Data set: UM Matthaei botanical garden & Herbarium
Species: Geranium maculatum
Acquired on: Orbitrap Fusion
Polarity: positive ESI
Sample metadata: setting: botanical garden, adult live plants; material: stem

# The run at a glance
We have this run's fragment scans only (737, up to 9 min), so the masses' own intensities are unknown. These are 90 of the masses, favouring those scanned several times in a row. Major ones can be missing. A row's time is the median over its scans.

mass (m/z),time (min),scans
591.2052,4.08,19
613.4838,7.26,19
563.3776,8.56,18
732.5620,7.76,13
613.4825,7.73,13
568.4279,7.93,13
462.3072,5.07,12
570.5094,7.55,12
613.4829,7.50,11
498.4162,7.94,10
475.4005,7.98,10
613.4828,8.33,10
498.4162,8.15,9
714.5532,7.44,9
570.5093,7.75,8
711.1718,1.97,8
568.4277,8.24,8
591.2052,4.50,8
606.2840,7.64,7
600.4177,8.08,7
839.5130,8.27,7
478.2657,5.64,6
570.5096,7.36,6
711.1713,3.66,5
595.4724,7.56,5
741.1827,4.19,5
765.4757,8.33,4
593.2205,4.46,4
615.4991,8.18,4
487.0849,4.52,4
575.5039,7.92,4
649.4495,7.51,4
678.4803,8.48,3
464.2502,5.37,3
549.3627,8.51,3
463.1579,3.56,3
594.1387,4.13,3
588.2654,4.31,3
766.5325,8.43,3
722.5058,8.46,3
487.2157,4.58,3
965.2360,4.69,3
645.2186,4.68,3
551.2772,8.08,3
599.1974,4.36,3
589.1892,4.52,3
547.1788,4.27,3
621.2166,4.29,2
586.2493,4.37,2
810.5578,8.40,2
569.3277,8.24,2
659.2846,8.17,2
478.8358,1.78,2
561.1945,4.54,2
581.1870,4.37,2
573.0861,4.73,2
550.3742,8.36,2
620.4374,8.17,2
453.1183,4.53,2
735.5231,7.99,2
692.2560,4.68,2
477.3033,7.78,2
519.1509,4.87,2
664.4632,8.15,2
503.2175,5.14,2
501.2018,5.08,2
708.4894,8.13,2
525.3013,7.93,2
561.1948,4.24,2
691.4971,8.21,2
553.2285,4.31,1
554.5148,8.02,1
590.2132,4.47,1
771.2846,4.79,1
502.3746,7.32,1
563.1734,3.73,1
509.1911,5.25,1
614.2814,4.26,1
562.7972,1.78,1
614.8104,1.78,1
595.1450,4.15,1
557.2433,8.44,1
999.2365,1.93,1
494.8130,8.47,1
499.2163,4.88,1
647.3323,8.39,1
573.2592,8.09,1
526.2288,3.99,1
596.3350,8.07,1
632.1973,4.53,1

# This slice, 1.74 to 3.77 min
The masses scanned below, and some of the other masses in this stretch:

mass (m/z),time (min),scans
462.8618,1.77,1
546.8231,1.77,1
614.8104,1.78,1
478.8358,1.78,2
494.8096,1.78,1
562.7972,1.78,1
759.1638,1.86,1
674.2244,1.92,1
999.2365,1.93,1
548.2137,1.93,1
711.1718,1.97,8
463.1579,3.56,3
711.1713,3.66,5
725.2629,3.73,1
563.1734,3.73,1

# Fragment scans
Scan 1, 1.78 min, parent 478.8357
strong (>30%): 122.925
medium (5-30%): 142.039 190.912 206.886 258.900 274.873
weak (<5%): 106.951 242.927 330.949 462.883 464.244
Reads as inorganic or metal-containing ion. Estimated probability 0.80.

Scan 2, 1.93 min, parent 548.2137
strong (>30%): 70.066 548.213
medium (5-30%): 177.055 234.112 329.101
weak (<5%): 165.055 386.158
Ion C27H34NO11+, likely [M+H]+ of C27H33NO11; structure open. Estimated probability 0.97.
Assigned peaks:
  548.213: precursor
  329.101: C18H17O6+
  234.112: C13H16NO3+
  177.055: C10H9O3+
  165.055: C9H9O3+
  70.066: C4H8N+

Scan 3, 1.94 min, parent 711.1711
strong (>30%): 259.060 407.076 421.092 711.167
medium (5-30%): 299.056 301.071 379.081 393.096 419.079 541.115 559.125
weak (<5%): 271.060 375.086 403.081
Best ion formula, uncertain: C38H31O14+. Estimated probability 0.51.
Assigned peaks:
  711.167: precursor
  559.125: C30H23O11+
  541.115: C30H21O10+
  421.092: C23H17O8+
  407.076: C22H15O8+
  403.081: C23H15O7+
  393.096: C22H17O7+
  379.081: C21H15O7+
  301.071: C16H13O6+
  299.056: C16H11O6+
  271.060: C15H11O5+
  259.060: C14H11O5+

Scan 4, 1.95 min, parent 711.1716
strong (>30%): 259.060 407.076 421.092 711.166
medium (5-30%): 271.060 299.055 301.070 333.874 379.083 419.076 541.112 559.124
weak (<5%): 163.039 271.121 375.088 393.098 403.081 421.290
Best ion formula, uncertain: C38H31O14+. Estimated probability 0.51.
Assigned peaks:
  711.166: precursor
  559.124: C30H23O11+
  541.112: C30H21O10+
  421.092: C23H17O8+
  419.076: C23H15O8+
  407.076: C22H15O8+
  393.098: C22H17O7+
  379.083: C21H15O7+
  301.070: C16H13O6+
  299.055: C16H11O6+
  271.060: C15H11O5+
  259.060: C14H11O5+

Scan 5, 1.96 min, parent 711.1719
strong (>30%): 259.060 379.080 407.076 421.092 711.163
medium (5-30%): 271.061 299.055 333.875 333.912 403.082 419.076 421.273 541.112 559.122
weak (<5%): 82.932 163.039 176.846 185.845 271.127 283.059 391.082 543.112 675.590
Best ion formula, uncertain: C38H31O14+. Estimated probability 0.51.
Assigned peaks:
  711.163: precursor
  559.122: C30H23O11+
  541.112: C30H21O10+
  421.092: C23H17O8+
  419.076: C23H15O8+
  407.076: C22H15O8+
  403.082: C23H15O7+
  391.082: C22H15O7+
  379.080: C21H15O7+
  299.055: C16H11O6+
  283.059: C16H11O5+
  271.061: C15H11O5+
  259.060: C14H11O5+
  163.039: C9H7O3+

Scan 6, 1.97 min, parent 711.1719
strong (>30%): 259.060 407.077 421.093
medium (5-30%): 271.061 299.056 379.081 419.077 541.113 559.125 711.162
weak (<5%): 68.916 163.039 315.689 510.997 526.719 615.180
Best ion formula, uncertain: C38H31O14+. Estimated probability 0.51.
Assigned peaks:
  559.125: C30H23O11+
  541.113: C30H21O10+
  421.093: C23H17O8+
  419.077: C23H15O8+
  407.077: C22H15O8+
  379.081: C21H15O7+
  299.056: C16H11O6+
  271.061: C15H11O5+
  259.060: C14H11O5+

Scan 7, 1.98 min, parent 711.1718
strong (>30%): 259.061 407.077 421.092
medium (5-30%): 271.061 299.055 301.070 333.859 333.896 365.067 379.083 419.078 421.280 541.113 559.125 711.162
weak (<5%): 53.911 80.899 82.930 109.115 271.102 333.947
Best ion formula, uncertain: C38H31O14+. Estimated probability 0.51.
Assigned peaks:
  559.125: C30H23O11+
  541.113: C30H21O10+
  421.092: C23H17O8+
  419.078: C23H15O8+
  407.077: C22H15O8+
  379.083: C21H15O7+
  365.067: C20H13O7+
  301.070: C16H13O6+
  299.055: C16H11O6+
  271.061: C15H11O5+
  259.061: C14H11O5+

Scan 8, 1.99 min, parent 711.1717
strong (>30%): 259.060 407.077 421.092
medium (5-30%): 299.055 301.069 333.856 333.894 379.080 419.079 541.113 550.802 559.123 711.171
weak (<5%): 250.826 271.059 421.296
Best ion formula, uncertain: C38H31O14+. Estimated probability 0.51.
Assigned peaks:
  711.171: precursor
  559.123: C30H23O11+
  541.113: C30H21O10+
  421.092: C23H17O8+
  419.079: C23H15O8+
  407.077: C22H15O8+
  379.080: C21H15O7+
  299.055: C16H11O6+
  271.059: C15H11O5+
  259.060: C14H11O5+

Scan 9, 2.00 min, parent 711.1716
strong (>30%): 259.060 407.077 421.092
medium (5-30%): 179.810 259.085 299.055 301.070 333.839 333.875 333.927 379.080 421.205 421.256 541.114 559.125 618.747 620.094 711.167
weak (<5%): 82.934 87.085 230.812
Best ion formula, uncertain: C38H31O14+. Estimated probability 0.51.
Assigned peaks:
  711.167: precursor
  559.125: C30H23O11+
  541.114: C30H21O10+
  421.092: C23H17O8+
  407.077: C22H15O8+
  379.080: C21H15O7+
  301.070: C16H13O6+
  299.055: C16H11O6+
  259.060: C14H11O5+

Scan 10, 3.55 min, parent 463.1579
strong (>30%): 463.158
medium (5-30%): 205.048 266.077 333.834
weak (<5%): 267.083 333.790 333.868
Tentatively COc1cc(C(O)C(CO)Oc2c(OC)cc(C(O)C(O)CO)cc2OC)ccc1O (C21H28O10, [M+Na]+). Estimated probability 0.58.
Candidates for C21H28O10 [M+Na]+, with the chance of each:
  0.58 COc1cc(C(O)C(CO)Oc2c(OC)cc(C(O)C(O)CO)cc2OC)ccc1O
  0.42 none of these
Assigned peaks:
  463.158: precursor
  267.083: C11H16NaO6+
  266.077: C11H15NaO6+•
  205.048: C9H10NaO4+

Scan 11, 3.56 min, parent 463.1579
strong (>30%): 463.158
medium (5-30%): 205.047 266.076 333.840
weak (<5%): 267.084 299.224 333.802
Tentatively COc1cc(C(O)C(CO)Oc2c(OC)cc(C(O)C(O)CO)cc2OC)ccc1O (C21H28O10, [M+Na]+). Estimated probability 0.59.
Candidates for C21H28O10 [M+Na]+, with the chance of each:
  0.59 COc1cc(C(O)C(CO)Oc2c(OC)cc(C(O)C(O)CO)cc2OC)ccc1O
  0.41 none of these
Assigned peaks:
  463.158: precursor
  267.084: C11H16NaO6+
  266.076: C11H15NaO6+•
  205.047: C9H10NaO4+

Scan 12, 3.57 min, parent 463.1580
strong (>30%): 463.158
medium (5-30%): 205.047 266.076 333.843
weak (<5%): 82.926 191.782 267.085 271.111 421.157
Tentatively COc1cc(C(O)C(CO)Oc2c(OC)cc(C(O)C(O)CO)cc2OC)ccc1O (C21H28O10, [M+Na]+). Estimated probability 0.56.
Candidates for C21H28O10 [M+Na]+, with the chance of each:
  0.56 COc1cc(C(O)C(CO)Oc2c(OC)cc(C(O)C(O)CO)cc2OC)ccc1O
  0.44 none of these
Assigned peaks:
  463.158: precursor
  271.111: C20H15O+
  267.085: C11H16NaO6+
  266.076: C11H15NaO6+•
  205.047: C9H10NaO4+

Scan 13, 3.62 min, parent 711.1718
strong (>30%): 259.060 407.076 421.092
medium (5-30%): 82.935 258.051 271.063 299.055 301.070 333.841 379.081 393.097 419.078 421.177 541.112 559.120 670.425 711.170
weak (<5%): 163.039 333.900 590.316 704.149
Best ion formula, uncertain: C38H31O14+. Estimated probability 0.51.
Assigned peaks:
  711.170: precursor
  559.120: C37H19O6+
  541.112: C30H21O10+
  421.092: C23H17O8+
  419.078: C23H15O8+
  407.076: C22H15O8+
  393.097: C22H17O7+
  379.081: C21H15O7+
  301.070: C16H13O6+
  299.055: C16H11O6+
  259.060: C14H11O5+
  163.039: C9H7O3+

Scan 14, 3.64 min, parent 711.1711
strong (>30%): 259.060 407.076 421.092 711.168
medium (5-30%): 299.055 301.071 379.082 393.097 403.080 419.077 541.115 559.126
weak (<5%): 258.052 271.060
Best ion formula, uncertain: C38H31O14+. Estimated probability 0.51.
Assigned peaks:
  711.168: precursor
  559.126: C30H23O11+
  541.115: C30H21O10+
  421.092: C23H17O8+
  419.077: C23H15O8+
  407.076: C22H15O8+
  403.080: C23H15O7+
  393.097: C22H17O7+
  379.082: C21H15O7+
  301.071: C16H13O6+
  299.055: C16H11O6+
  271.060: C15H11O5+
  259.060: C14H11O5+

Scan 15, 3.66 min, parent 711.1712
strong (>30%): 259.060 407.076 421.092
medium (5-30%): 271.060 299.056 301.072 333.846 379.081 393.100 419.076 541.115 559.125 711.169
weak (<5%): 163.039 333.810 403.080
Best ion formula, uncertain: C38H31O14+. Estimated probability 0.51.
Assigned peaks:
  711.169: precursor
  559.125: C30H23O11+
  541.115: C30H21O10+
  421.092: C23H17O8+
  419.076: C23H15O8+
  407.076: C22H15O8+
  379.081: C21H15O7+
  301.072: C16H13O6+
  299.056: C16H11O6+
  271.060: C15H11O5+
  259.060: C14H11O5+

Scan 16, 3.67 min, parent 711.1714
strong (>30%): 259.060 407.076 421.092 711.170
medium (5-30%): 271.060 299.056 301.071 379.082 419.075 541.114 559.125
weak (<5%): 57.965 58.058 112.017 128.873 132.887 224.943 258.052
Best ion formula, uncertain: C38H31O14+. Estimated probability 0.51.
Assigned peaks:
  711.170: precursor
  559.125: C30H23O11+
  541.114: C30H21O10+
  421.092: C23H17O8+
  419.075: C23H15O8+
  407.076: C22H15O8+
  379.082: C21H15O7+
  301.071: C16H13O6+
  299.056: C16H11O6+
  271.060: C15H11O5+
  259.060: C14H11O5+

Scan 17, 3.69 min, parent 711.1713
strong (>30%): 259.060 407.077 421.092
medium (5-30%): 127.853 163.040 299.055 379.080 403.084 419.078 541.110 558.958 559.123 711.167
Best ion formula, uncertain: C38H31O14+. Estimated probability 0.51.
Assigned peaks:
  711.167: precursor
  559.123: C30H23O11+
  421.092: C23H17O8+
  419.078: C23H15O8+
  407.077: C22H15O8+
  379.080: C21H15O7+
  299.055: C16H11O6+
  259.060: C14H11O5+
  163.040: C9H7O3+

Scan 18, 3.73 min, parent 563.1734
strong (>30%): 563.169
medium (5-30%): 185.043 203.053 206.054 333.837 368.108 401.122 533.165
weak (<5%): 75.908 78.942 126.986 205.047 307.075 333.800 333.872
Losses from the precursor: CH2O to 533.165, C6H10O5 to 401.122.

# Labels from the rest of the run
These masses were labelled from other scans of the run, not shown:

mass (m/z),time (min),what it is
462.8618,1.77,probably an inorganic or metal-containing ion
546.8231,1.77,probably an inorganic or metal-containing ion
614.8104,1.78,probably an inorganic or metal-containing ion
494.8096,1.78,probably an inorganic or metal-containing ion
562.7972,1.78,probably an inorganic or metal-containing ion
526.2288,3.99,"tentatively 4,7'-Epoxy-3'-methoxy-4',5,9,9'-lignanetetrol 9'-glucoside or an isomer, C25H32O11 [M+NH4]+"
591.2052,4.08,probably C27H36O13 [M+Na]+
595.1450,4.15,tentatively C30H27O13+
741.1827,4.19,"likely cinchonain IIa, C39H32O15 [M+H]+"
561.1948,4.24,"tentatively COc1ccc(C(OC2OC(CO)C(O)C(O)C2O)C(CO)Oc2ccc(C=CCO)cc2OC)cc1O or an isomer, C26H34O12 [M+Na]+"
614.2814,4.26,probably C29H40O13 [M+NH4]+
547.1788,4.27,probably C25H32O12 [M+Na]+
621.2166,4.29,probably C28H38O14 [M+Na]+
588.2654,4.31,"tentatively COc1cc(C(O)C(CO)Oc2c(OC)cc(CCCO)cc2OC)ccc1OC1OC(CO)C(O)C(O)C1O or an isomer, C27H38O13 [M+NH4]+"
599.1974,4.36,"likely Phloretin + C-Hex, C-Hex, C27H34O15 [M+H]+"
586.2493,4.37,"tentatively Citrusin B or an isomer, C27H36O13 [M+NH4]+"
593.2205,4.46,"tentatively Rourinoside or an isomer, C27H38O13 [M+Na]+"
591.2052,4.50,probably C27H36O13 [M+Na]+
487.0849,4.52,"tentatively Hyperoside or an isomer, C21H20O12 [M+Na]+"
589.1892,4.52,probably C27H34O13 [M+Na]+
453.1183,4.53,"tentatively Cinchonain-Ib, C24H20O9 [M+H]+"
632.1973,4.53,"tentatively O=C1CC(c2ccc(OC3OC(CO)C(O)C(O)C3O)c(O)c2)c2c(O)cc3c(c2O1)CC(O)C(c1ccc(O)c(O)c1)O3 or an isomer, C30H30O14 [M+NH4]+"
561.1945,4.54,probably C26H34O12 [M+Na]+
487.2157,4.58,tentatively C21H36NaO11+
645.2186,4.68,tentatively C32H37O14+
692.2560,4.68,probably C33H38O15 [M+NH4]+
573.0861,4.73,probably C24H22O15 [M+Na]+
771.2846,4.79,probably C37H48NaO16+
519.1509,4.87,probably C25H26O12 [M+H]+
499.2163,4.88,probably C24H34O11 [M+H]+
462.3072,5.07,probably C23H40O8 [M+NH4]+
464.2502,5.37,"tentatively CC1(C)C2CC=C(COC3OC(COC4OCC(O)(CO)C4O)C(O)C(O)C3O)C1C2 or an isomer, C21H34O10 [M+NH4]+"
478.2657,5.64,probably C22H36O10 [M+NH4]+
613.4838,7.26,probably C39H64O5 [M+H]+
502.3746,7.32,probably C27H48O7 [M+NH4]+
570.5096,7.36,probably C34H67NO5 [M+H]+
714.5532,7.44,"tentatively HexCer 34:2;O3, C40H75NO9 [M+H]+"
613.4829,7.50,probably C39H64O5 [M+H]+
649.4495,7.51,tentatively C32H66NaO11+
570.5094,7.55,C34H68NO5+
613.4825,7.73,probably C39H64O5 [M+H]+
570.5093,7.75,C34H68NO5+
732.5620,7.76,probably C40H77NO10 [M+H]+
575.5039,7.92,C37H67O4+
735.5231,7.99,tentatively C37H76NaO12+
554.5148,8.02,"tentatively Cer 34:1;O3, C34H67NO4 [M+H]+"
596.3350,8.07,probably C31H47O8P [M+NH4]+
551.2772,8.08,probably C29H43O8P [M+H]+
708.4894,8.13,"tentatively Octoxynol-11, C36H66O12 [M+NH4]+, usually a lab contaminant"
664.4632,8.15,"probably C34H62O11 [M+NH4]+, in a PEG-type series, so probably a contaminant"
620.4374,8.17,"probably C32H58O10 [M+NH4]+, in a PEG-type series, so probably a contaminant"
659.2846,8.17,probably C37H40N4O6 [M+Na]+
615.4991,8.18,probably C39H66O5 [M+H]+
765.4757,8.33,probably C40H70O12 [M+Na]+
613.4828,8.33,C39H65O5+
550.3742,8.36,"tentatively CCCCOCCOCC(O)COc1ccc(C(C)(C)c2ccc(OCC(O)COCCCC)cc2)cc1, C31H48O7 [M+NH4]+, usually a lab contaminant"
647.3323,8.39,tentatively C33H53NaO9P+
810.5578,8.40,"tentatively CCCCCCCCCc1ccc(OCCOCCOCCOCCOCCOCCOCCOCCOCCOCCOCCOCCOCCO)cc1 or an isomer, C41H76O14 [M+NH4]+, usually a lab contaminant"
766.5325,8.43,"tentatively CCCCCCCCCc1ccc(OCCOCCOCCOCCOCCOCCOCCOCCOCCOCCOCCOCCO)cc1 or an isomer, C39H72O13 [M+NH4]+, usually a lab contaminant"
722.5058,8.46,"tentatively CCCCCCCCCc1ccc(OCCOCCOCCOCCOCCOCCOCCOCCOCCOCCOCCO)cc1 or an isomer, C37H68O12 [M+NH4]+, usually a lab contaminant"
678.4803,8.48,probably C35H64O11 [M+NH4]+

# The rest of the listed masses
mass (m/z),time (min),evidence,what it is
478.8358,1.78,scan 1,probably an inorganic or metal-containing ion
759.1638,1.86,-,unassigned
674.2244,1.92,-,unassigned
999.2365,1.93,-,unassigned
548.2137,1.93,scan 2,probably C27H33NO11 [M+H]+
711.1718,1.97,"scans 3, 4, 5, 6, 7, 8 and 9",tentatively C38H31O14+
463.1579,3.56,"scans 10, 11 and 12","tentatively COc1cc(C(O)C(CO)Oc2c(OC)cc(C(O)C(O)CO)cc2OC)ccc1O, C21H28O10 [M+Na]+"
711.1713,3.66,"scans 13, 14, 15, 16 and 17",tentatively C38H31O14+
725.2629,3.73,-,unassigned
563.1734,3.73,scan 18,unassigned
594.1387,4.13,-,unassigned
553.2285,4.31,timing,probably [M+H-H2O]+ of the molecule that gives 588.2654 (C27H38O13)
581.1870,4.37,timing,"probably [M+H-H2O]+ of the molecule that gives 599.1974 (likely Phloretin + C-Hex, C-Hex)"
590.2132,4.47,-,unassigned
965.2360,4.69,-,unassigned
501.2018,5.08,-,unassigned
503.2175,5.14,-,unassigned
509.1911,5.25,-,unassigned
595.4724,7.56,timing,probably [M+H-H2O]+ of the molecule that gives 613.4829 (C39H64O5)
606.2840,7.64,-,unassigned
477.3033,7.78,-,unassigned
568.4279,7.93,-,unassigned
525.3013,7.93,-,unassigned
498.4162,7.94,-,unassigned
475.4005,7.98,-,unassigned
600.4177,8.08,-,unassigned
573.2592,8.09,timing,probably [M+Na]+ of the molecule that gives 551.2772 (C29H43O8P)
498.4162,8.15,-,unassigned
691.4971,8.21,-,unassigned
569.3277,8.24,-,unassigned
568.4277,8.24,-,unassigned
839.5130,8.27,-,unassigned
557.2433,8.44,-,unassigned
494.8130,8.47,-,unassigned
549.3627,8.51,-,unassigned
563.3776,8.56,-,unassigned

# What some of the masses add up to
- At 4.31 min, 2 masses probably come from one molecule, tentatively COc1cc(C(O)C(CO)Oc2c(OC)cc(CCCO)cc2OC)ccc1OC1OC(CO)C(O)C(O)C1O or an isomer (C27H38O13): 588.2654 [M+NH4]+ and 553.2285 [M+H-H2O]+.
- At 4.36 min, 2 masses probably come from one molecule, likely Phloretin + C-Hex, C-Hex (C27H34O15): 599.1974 [M+H]+ and 581.1870 [M+H-H2O]+.
- At 7.50 min, 2 masses probably come from one molecule, C39H64O5: 613.4829 [M+H]+ and 595.4724 [M+H-H2O]+.
- At 8.08 min, 2 masses probably come from one molecule, C29H43O8P: 551.2772 [M+H]+ and 573.2592 [M+Na]+.